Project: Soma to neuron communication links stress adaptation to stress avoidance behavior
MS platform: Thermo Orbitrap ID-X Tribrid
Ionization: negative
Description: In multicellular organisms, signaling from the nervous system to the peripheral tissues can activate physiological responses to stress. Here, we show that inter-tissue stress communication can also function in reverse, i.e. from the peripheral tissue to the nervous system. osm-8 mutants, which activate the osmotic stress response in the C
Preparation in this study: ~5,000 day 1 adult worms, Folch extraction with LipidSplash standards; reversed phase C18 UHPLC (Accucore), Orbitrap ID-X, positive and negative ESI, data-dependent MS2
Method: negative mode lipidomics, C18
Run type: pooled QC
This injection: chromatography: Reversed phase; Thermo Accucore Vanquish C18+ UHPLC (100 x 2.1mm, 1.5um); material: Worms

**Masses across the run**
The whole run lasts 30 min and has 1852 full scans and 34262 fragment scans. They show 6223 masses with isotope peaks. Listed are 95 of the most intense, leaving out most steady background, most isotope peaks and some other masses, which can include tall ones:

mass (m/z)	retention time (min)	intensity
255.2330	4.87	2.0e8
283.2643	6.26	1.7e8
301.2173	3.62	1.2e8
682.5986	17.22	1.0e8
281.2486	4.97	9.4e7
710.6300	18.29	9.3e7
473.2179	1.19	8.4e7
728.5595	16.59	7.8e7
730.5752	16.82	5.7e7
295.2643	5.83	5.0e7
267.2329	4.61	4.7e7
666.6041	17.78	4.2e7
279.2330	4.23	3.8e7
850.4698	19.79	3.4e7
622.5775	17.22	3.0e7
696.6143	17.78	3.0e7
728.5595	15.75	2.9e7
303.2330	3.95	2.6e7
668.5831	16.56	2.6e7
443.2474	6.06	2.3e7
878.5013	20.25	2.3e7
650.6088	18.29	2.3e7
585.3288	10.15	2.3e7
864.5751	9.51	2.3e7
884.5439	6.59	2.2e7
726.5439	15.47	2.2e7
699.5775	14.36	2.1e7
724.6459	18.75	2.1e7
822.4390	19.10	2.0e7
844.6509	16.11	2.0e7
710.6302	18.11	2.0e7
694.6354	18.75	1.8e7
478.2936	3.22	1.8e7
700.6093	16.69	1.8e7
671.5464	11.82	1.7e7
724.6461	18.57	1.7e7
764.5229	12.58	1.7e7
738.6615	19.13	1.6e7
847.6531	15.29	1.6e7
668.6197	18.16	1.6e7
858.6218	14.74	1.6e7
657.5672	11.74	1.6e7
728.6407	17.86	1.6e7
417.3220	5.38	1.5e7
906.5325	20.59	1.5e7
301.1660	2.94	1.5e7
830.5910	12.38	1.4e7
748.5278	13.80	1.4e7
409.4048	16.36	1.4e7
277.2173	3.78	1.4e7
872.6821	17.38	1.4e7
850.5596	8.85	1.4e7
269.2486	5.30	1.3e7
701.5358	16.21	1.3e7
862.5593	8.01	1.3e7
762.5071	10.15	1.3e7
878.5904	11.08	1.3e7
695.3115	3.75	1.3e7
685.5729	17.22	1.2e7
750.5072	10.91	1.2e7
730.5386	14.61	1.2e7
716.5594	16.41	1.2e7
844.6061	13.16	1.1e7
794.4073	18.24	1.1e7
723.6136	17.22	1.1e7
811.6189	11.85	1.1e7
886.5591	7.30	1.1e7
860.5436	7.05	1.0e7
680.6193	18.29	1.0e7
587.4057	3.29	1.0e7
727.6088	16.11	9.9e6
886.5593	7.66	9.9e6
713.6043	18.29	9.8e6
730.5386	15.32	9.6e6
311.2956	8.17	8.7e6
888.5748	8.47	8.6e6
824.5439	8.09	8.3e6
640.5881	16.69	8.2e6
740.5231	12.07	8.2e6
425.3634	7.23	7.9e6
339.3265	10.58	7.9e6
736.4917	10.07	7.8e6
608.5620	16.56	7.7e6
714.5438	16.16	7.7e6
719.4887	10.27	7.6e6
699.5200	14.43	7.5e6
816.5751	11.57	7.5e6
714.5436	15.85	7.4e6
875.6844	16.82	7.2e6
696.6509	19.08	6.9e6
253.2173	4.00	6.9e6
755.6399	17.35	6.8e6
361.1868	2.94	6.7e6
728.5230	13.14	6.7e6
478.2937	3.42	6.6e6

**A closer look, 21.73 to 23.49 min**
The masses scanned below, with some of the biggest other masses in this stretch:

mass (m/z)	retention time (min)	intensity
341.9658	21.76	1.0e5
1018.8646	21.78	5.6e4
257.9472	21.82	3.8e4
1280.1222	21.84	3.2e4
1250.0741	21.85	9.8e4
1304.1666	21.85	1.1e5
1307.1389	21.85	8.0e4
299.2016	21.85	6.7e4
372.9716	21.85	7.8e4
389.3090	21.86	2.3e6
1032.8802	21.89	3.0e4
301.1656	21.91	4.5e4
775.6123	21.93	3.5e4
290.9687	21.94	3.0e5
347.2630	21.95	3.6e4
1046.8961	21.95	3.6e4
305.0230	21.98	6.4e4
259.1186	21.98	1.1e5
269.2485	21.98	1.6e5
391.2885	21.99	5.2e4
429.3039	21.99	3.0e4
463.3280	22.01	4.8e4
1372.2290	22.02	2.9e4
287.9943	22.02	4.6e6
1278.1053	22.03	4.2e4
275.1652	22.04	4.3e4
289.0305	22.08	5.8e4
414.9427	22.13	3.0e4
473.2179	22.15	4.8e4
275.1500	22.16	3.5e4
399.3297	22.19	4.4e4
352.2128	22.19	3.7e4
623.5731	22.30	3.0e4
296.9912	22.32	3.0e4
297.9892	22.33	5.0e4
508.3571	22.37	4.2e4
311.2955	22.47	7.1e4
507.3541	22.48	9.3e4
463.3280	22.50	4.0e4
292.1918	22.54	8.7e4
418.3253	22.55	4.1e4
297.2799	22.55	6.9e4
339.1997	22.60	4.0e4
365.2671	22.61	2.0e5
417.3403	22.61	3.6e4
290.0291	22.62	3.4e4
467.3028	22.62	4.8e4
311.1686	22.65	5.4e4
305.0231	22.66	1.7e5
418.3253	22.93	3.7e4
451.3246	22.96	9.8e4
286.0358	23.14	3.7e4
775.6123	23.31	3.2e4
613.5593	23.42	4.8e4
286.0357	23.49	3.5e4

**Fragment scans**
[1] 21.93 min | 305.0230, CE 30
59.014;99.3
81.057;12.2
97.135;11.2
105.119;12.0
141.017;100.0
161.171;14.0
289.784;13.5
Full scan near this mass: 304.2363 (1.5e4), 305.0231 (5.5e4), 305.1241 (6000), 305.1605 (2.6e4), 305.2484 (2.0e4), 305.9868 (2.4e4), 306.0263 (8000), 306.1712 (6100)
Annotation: Reads as salt cluster ion (C8H12O8Na3-). A better scan would help confirm this. The spectrum may be mixed.

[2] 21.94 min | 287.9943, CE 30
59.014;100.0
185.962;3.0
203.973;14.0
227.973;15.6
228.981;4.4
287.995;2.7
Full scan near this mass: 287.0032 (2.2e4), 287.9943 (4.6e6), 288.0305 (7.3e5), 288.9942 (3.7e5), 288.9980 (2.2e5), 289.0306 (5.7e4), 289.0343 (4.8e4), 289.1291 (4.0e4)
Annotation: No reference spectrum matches. Ranked ion formulas (unconfirmed): C8H8N3O5P2- 0.68. The first would be C8H9N3O5P2 as [M-H]-. If C8H8N3O5P2-: fragment formulas: 227.973 C6H4N3O3P2-, 203.973 C4H4N3O3P2-, 59.014 C2H3O2-. Neutral losses: C2H4O2 to 227.973.

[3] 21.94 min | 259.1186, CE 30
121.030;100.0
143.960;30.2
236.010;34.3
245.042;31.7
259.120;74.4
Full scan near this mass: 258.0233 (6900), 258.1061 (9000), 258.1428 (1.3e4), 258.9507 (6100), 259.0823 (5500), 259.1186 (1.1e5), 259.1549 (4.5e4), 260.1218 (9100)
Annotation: Ion formula C12H19O6-; adduct and structure open. A better scan would help confirm this.
Peaks:
- 259.120 C12H19O6- (precursor)
- 121.030 C7H5O2-
Possible structures for C12H20O6 [M-H]- (probability):
- 0.07 2,2-bis(acetyloxymethyl)butyl acetate, CCC(COC(C)=O)(COC(C)=O)COC(C)=O
- 0.06 CC(=O)OCCCC(O)CC1CC(O)CC(=O)O1
- 0.87 other

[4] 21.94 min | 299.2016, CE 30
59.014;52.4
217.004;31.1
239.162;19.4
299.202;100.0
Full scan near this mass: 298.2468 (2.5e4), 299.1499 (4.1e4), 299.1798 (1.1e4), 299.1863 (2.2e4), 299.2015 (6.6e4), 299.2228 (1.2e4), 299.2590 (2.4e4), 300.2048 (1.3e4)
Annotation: Ion C20H27O2-, likely [M-H]- of C20H28O2; structure open. A better scan would help confirm this. The spectrum may be mixed.
Peaks:
- 299.202 C20H27O2- (precursor)
- 59.014 C2H3O2-

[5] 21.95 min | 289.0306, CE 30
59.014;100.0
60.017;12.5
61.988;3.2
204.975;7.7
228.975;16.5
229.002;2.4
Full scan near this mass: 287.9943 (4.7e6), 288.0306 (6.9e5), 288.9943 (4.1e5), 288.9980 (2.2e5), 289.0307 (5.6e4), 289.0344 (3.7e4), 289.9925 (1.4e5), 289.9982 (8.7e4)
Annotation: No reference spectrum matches. Formula: undetermined. The spectrum may be mixed.

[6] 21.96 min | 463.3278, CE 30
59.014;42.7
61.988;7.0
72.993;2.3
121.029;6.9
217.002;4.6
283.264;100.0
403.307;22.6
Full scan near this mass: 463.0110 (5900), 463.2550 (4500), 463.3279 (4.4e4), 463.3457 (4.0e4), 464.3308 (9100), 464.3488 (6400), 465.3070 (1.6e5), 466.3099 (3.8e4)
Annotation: Tentative composition C24H47O8-. Another ion of the same compound would help confirm this. The spectrum may be mixed.
Peaks:
- 403.307 C22H43O6- loss of C2H4O2
- 283.264 C18H35O2- loss of C6H12O6
- 121.029 C7H5O2-
- 59.014 C2H3O2-

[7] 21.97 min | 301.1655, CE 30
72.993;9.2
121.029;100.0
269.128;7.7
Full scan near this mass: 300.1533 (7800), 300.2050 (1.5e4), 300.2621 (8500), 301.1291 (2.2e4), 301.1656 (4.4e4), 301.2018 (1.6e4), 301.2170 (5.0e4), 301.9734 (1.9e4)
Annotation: Tentative composition C15H25O6-. The spectrum may be mixed.
Peaks:
- 121.029 C7H5O2-
- 72.993 C2HO3-

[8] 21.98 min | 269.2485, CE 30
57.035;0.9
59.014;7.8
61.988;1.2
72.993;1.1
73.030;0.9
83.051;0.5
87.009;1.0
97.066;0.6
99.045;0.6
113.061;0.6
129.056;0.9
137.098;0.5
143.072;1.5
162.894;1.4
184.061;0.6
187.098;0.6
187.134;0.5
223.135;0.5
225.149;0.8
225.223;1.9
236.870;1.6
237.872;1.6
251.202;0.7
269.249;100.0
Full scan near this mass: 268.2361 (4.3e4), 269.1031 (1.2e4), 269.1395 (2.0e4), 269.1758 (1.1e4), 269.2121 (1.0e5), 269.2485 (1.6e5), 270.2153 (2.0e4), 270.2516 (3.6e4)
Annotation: Ion formula C17H33O2-; adduct and structure open.
Peaks:
- 269.249 C17H33O2- (precursor)
- 225.223 C15H29O- loss of C2H4O
- 137.098 C9H13O-
- 113.061 C6H9O2- loss of C11H24
- 99.045 C5H7O2- loss of C12H26
- 97.066 C6H9O- loss of C11H24O
- 83.051 C5H7O- loss of C12H26O
- 73.030 C3H5O2- loss of C14H28
- 59.014 C2H3O2-
- 57.035 C3H5O-

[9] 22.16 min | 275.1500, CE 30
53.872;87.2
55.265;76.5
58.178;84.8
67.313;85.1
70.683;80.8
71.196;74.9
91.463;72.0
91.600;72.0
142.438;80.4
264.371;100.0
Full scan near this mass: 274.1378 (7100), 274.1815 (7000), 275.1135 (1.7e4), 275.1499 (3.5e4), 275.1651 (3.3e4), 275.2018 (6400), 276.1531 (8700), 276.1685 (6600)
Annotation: Tentative composition C13H23O6-. Another ion of the same compound would help confirm this. Much of the strong signal is not assigned to this ion. The spectrum may be mixed.

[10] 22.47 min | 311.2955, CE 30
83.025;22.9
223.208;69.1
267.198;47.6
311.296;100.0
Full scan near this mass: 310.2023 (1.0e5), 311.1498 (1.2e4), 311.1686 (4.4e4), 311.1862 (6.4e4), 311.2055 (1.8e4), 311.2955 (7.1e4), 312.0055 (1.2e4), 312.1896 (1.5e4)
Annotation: Ion formula C20H39O2-; adduct and structure open. A better scan would help confirm this. The spectrum may be mixed.

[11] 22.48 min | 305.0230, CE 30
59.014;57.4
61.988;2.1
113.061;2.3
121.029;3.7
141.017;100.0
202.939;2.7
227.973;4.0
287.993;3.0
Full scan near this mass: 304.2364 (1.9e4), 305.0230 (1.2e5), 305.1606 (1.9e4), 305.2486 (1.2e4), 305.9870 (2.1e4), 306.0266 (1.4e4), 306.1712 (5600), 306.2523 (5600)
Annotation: Reads as salt cluster ion (C8H12O8Na3-).

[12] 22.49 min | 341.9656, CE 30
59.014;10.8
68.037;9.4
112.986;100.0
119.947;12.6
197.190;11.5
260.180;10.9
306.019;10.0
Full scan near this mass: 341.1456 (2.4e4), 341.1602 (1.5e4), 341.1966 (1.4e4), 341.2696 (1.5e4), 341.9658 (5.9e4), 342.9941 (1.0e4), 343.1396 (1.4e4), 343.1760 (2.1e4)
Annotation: Likely inorganic or metal-containing ion. A better scan would help confirm this.

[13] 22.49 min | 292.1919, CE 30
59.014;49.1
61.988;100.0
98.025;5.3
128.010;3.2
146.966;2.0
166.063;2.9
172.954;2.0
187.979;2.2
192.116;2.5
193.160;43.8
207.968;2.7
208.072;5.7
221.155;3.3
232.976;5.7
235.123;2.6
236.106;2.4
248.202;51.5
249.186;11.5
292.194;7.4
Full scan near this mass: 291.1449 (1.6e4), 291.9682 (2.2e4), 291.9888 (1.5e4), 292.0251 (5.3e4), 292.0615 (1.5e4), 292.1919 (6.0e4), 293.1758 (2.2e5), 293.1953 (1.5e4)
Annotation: Tentative composition C17H26NO3-. Another ion of the same compound would help confirm this. The spectrum may be mixed.
Peaks:
- 292.194 C17H26NO3- (precursor)
- 249.186 C16H25O2- loss of HNCO
- 248.202 C16H26NO- loss of CO2
- 193.160 C13H21O- loss of C4H5NO2
- 98.025 C4H4NO2- loss of C13H22O
- 59.014 C2H3O2-

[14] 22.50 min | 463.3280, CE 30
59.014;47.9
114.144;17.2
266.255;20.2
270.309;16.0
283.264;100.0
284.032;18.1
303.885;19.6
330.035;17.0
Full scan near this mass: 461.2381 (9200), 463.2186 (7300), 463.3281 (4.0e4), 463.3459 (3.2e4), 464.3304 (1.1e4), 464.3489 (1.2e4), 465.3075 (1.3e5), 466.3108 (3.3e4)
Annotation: Tentative composition C24H47O8-. Another ion of the same compound would help confirm this.
Peaks:
- 283.264 C18H35O2- loss of C6H12O6
- 59.014 C2H3O2-

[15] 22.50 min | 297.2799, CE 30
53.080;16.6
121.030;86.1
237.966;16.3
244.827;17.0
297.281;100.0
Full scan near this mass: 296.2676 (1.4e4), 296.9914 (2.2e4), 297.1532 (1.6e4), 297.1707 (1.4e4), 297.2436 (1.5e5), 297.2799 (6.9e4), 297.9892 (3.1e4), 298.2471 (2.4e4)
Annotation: Tentative composition C19H37O2-. A better scan would help confirm this. The spectrum may be mixed.

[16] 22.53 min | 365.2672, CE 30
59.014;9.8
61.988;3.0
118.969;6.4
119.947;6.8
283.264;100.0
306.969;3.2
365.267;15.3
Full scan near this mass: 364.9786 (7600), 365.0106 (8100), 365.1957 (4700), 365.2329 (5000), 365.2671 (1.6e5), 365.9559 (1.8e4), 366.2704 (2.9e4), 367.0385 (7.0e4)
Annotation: Tentative composition C20H38NaO4-. Another ion of the same compound would help confirm this.
Peaks:
- 365.267 C20H38NaO4- (precursor)
- 283.264 C18H35O2- loss of C2H3NaO2
- 59.014 C2H3O2-

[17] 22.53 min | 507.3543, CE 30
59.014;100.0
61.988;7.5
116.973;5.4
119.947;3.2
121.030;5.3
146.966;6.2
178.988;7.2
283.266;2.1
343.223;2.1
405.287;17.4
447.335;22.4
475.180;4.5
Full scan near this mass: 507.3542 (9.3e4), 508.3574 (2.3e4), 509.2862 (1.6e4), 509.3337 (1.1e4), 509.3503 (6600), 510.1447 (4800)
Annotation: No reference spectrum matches. Ranked ion formulas (unconfirmed): C27H47N4O5- 0.20. Neutral losses: C2H4O2 to 447.335.

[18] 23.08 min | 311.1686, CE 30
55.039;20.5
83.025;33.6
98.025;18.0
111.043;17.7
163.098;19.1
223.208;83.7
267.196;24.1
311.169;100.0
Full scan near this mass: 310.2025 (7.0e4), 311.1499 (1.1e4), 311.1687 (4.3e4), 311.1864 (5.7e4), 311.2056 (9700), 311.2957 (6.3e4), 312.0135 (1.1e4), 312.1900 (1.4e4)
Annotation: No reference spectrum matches. Formula: undetermined. The spectrum may be mixed.

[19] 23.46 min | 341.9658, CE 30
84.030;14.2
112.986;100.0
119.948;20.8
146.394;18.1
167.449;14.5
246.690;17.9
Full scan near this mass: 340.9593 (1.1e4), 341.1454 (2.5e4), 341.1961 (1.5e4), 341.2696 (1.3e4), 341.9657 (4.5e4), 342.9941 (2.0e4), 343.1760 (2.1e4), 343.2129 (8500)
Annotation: Likely inorganic or metal-containing ion. A better scan would help confirm this. The spectrum may be mixed.

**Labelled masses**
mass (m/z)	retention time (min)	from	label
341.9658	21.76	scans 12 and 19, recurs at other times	probably an inorganic or metal-containing ion (perhaps background, or a peak's tail)
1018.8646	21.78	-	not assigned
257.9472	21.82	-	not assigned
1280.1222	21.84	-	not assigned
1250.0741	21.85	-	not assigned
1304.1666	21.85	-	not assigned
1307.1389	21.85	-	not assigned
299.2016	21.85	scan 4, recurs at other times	probably C20H28O2 [M-H]- (the spectrum may be mixed) (perhaps background, or a peak's tail)
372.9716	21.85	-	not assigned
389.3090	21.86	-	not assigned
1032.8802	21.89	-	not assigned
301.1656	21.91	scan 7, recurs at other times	tentatively C15H25O6- (the spectrum may be mixed) (perhaps background, or a peak's tail)
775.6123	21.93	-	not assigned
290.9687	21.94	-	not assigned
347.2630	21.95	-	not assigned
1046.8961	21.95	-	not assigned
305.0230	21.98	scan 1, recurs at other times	probably a salt cluster ion (perhaps background, or a peak's tail)
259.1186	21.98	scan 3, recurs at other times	probably C12H19O6- (perhaps background, or a peak's tail)
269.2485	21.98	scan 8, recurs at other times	C17H33O2- (perhaps background, or a peak's tail)
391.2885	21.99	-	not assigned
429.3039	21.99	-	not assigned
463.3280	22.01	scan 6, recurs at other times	tentatively C24H47O8- (the spectrum may be mixed) (perhaps background, or a peak's tail)
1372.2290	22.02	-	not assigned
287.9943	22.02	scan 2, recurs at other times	not assigned (perhaps background, or a peak's tail)
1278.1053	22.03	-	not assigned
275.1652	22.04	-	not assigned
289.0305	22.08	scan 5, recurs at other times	not assigned (perhaps background, or a peak's tail)
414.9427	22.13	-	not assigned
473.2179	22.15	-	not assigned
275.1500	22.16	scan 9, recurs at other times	tentatively C13H23O6- (the spectrum may be mixed) (perhaps background, or a peak's tail)
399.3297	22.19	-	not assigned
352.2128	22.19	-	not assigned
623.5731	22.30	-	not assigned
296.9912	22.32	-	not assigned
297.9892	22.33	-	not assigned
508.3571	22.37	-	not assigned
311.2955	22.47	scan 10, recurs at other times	probably C20H39O2- (the spectrum may be mixed) (perhaps background, or a peak's tail)
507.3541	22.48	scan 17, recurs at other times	not assigned (perhaps background, or a peak's tail)
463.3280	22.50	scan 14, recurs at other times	tentatively C24H47O8- (perhaps background, or a peak's tail)
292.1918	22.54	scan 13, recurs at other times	tentatively C17H26NO3- (the spectrum may be mixed) (perhaps background, or a peak's tail)
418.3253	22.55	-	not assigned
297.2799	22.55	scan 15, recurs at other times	tentatively C19H37O2- (the spectrum may be mixed) (perhaps background, or a peak's tail)
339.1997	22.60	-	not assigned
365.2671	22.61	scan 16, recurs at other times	tentatively C20H38NaO4- (perhaps background, or a peak's tail)
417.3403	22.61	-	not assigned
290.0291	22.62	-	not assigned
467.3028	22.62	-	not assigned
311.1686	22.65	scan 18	not assigned
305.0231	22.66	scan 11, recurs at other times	probably a salt cluster ion (perhaps background, or a peak's tail)
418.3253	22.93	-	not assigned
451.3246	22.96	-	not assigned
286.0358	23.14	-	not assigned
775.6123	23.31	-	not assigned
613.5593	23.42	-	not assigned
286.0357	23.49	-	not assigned